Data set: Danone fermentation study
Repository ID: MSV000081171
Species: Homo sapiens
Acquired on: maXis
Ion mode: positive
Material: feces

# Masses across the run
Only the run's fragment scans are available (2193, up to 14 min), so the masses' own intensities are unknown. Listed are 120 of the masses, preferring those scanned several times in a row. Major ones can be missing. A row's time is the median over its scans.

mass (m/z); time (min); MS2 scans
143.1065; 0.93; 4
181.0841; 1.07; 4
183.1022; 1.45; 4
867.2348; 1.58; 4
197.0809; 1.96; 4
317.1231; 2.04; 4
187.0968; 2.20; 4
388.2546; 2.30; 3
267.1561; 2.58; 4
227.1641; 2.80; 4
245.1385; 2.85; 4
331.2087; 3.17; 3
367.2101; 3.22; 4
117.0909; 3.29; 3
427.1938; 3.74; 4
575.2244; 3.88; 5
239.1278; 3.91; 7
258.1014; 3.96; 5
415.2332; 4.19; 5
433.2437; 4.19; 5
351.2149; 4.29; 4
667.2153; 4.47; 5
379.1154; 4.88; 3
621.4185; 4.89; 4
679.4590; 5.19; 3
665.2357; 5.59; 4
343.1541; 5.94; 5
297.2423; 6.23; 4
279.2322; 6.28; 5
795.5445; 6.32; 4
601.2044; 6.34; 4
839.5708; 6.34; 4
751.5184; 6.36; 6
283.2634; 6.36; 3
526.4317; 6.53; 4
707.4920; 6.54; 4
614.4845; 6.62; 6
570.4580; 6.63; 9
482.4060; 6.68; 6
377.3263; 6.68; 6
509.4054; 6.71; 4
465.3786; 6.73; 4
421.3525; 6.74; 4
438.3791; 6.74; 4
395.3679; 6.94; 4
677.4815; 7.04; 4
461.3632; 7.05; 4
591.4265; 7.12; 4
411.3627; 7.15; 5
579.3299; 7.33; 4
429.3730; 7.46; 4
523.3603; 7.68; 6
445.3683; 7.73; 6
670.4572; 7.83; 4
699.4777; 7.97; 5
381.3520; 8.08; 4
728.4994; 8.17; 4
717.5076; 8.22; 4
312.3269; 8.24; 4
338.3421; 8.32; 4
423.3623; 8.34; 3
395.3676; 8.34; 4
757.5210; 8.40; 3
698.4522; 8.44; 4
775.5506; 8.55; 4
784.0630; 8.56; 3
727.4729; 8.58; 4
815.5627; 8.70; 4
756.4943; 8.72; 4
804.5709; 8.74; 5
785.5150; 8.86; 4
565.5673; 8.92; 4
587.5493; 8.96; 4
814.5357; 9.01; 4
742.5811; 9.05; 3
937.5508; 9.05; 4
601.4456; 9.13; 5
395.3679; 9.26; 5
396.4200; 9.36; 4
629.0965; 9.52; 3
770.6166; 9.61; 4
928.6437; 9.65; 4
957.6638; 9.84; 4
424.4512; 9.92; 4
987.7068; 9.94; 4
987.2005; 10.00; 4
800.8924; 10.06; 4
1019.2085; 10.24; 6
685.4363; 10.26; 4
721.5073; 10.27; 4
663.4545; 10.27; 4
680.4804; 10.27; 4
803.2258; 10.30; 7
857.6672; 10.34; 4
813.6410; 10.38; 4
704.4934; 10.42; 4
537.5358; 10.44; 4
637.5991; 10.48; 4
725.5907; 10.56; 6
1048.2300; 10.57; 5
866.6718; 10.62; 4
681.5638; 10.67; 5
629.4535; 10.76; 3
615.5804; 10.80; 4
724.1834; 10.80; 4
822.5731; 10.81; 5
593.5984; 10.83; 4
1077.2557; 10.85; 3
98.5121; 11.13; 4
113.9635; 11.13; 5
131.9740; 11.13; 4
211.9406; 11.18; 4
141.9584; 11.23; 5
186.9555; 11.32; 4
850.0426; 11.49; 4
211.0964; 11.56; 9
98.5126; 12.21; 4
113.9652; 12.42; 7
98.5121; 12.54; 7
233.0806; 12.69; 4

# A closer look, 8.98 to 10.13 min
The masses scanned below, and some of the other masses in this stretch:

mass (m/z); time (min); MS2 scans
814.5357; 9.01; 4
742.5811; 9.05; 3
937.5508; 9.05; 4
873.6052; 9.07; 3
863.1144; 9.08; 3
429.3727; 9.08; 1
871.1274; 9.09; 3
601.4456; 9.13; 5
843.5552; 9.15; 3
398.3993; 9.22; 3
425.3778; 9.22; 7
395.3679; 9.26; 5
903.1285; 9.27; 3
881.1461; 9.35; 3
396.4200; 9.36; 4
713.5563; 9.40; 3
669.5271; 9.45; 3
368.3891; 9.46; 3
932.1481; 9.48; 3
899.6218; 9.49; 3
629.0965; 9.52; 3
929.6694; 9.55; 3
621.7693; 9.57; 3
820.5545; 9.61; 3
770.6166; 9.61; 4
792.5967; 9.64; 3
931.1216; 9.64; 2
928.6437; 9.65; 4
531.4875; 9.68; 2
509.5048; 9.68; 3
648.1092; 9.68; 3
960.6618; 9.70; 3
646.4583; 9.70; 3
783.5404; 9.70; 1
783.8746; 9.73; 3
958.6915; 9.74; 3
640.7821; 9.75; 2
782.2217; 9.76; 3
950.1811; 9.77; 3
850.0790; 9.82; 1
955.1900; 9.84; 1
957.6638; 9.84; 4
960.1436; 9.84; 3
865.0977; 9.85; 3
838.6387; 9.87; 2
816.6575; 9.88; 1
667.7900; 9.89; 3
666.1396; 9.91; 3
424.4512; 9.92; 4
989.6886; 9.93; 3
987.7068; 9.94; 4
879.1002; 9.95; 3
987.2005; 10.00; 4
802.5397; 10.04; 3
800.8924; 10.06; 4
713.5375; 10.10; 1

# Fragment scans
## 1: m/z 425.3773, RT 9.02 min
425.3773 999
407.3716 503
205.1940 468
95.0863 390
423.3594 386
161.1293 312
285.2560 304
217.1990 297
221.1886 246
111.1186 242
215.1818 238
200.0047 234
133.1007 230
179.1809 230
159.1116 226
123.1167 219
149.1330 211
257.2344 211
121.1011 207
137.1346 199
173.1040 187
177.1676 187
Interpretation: Composition C30H49O+; not identified further.

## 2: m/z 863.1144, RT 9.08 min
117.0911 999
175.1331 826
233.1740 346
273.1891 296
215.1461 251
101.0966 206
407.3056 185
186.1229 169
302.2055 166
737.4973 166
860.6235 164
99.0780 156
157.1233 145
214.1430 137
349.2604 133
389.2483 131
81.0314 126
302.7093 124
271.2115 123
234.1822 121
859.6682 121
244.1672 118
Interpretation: Low-mass fragments fit 117.0911 C6H13O2+, 101.0966 C6H13O+. No formula scored well. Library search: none.

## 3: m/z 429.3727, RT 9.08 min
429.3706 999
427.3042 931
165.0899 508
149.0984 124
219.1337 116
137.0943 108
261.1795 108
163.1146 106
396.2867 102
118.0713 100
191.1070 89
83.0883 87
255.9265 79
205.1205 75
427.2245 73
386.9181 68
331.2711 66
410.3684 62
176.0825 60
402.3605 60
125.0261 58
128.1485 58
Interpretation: Ion formula probably C29H49O2+.

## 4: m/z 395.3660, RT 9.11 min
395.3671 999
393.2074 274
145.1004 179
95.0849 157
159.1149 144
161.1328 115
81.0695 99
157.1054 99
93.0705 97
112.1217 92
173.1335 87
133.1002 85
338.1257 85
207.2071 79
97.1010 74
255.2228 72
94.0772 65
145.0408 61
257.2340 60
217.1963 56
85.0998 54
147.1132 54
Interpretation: Ion formula probably C29H47+.

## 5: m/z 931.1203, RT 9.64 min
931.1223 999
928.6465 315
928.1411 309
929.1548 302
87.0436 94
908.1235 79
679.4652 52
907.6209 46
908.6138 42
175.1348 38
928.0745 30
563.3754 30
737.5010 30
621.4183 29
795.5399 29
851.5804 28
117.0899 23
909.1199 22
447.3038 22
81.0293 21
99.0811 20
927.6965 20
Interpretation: Low-mass fragments fit 99.0811 C6H11O+, 87.0436 C4H7O2+. No formula scored well. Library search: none.

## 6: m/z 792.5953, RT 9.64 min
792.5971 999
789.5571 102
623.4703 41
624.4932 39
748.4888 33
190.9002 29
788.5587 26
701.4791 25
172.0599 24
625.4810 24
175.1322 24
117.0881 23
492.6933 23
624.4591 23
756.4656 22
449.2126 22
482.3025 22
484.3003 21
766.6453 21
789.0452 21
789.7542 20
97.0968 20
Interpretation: Composition C44H83NNaO9+; not identified further. This ion alone may not settle the call.

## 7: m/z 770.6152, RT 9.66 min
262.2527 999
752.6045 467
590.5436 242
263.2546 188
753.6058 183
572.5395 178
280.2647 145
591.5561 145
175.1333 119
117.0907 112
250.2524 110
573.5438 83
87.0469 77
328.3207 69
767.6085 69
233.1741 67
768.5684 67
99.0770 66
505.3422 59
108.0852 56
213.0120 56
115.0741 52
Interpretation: A weak lead: HexCer 38:2;O3, C44H83NO9, [M+H]+.
Fragment ions: 752.6045 C44H82NO8+ | 590.5436 C42H70O+• | 572.5395 C38H70NO2+ | 328.3207 C20H42NO2+ | 280.2647 C18H34NO+ | 262.2527 C18H32N+ | 250.2524 C17H32N+ | 233.1741 C12H25O4+ | 175.1333 C9H19O3+ | 117.0907 C6H13O2+

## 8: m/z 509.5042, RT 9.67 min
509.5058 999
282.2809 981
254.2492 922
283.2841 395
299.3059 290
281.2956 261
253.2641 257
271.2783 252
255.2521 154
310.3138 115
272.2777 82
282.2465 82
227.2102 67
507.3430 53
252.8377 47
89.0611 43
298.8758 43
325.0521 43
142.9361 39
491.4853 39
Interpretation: Composition C32H65N2O2+; not identified further. A better scan would help confirm this.

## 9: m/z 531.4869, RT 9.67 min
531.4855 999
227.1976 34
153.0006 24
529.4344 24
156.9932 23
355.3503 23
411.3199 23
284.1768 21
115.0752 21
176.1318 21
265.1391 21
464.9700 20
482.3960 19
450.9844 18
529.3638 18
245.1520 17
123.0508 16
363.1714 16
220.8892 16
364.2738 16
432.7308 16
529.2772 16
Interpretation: Composition C32H64N2NaO2+; not identified further. This ion alone may not settle the call.

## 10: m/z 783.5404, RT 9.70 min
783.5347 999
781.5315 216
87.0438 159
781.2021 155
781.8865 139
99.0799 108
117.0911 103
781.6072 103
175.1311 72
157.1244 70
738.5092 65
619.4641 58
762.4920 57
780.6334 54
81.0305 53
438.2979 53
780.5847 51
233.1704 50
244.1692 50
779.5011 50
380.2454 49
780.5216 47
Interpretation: Low-mass fragments fit 117.0911 C6H13O2+, 87.0438 C4H7O2+. No formula scored well. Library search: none.

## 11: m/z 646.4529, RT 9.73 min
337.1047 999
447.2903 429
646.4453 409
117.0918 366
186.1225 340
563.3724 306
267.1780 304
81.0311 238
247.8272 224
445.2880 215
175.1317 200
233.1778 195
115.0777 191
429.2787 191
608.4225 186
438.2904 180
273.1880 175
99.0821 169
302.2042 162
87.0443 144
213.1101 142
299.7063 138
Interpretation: Low-mass fragments fit 117.0918 C6H13O2+, 87.0443 C4H7O2+. No formula scored well. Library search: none.

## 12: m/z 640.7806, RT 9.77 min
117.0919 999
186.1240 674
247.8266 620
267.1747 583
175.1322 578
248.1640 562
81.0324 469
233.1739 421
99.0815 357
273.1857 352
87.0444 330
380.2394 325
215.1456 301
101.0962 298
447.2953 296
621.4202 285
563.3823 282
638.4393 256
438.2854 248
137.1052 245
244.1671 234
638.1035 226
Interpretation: Low-mass fragments fit 117.0919 C6H13O2+, 101.0962 C6H13O+, 87.0444 C4H7O2+. No formula scored well. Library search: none.

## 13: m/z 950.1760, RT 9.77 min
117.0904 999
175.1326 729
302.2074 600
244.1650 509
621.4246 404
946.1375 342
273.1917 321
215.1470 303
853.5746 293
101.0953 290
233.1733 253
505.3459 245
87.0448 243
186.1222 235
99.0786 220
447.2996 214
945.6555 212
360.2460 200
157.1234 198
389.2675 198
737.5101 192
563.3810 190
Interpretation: Low-mass fragments fit 87.0448 C4H7O2+. No formula scored well. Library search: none.

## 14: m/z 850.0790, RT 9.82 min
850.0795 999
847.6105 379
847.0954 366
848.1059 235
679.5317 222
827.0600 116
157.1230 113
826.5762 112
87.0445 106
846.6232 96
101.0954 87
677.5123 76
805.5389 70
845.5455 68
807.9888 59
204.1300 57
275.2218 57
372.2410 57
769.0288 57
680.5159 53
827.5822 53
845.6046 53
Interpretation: Low-mass fragments fit 157.1230 C9H17O2+, 87.0445 C4H7O2+. No formula scored well. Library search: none.

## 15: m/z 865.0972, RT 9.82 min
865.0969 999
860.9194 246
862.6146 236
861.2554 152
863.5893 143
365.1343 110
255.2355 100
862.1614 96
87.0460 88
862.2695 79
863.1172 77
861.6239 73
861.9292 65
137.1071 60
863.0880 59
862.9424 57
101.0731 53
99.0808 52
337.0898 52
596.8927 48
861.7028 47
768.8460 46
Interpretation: Low-mass fragments fit 137.1071 C8H13N2+, 99.0808 C6H11O+. No formula scored well. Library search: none.

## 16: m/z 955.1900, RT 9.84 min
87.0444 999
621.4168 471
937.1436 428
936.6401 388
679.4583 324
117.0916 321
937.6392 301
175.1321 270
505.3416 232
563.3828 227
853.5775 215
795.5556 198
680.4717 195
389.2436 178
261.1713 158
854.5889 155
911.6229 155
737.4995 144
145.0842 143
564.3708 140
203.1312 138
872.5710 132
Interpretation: Low-mass fragments fit 117.0916 C6H13O2+, 87.0444 C4H7O2+. No formula scored well. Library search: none.

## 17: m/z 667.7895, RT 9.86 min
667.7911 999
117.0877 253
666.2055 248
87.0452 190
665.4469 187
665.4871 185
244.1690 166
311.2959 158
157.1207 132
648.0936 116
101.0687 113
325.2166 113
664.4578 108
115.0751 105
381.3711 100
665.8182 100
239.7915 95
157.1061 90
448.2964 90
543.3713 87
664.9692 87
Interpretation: Likely inorganic or metal-containing ion. A better scan would help confirm this.

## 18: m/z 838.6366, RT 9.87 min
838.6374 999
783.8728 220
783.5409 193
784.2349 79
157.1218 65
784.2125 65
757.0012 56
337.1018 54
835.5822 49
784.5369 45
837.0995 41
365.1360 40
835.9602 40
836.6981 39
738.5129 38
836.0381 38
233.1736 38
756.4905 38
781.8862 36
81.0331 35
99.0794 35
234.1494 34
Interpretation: Composition C46H89NNaO10+; not identified further. This ion alone may not settle the call.

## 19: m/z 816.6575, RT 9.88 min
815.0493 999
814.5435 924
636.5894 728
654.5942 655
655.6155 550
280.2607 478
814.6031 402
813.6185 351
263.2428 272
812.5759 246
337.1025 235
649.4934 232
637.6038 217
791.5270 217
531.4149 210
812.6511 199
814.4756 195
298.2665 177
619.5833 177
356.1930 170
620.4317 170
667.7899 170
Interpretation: Ion formula probably C46H90NO10+.

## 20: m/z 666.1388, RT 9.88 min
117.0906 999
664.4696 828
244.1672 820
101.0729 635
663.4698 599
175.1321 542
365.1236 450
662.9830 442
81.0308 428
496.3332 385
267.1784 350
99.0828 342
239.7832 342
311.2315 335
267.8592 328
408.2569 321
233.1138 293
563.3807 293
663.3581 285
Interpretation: Likely inorganic or metal-containing ion. A better scan would help confirm this.

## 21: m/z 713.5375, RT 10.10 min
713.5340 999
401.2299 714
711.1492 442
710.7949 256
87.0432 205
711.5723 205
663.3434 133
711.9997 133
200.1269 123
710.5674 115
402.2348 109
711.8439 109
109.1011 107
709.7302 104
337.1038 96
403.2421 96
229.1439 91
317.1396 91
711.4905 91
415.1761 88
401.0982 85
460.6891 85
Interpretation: Low-mass fragments fit 109.1011 C8H13+, 87.0432 C4H7O2+. No formula scored well. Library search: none.

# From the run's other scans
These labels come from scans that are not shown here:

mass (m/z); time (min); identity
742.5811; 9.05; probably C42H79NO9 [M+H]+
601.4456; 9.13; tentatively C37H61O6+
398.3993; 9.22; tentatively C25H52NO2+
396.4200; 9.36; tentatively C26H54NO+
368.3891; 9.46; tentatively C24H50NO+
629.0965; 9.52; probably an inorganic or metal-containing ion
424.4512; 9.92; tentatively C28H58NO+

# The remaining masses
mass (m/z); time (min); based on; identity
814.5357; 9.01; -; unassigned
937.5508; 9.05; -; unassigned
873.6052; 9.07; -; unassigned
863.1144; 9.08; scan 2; unassigned
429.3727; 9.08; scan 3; tentatively C29H49O2+
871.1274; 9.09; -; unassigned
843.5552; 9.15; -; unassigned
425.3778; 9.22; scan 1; probably C30H49O+
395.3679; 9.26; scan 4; tentatively C29H47+
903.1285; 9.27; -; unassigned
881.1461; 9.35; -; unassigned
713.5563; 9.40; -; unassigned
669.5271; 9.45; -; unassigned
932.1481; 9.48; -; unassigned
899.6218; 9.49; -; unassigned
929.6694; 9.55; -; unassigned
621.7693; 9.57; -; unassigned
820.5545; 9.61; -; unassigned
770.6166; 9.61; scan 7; tentatively HexCer 38:2;O3, C44H83NO9 [M+H]+
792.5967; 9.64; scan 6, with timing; probably [M+Na]+ of the molecule that gives 770.6166 (tentatively HexCer 38:2;O3)
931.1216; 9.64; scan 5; unassigned
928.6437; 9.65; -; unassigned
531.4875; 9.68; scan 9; probably C32H64N2NaO2+
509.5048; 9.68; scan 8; probably C32H65N2O2+
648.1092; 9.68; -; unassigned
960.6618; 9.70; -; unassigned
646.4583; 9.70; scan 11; unassigned
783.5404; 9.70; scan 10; unassigned
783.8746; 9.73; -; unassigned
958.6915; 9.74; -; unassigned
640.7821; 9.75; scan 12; unassigned
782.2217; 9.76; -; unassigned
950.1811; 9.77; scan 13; unassigned
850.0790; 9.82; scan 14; unassigned
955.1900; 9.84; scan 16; unassigned
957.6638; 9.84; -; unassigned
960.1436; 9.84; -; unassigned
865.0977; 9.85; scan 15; unassigned
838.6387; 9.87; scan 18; probably C46H89NNaO10+
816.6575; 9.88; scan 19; tentatively C46H90NO10+
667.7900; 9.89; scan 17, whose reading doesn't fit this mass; unassigned
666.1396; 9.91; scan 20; probably an inorganic or metal-containing ion
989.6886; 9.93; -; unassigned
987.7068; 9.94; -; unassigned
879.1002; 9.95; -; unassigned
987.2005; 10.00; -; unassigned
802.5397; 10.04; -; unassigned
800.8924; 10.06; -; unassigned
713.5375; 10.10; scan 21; unassigned

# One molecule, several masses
- At 9.61 min, 2 masses probably come from one molecule, tentatively HexCer 38:2;O3 (C44H83NO9): 770.6166 [M+H]+ and 792.5967 [M+Na]+.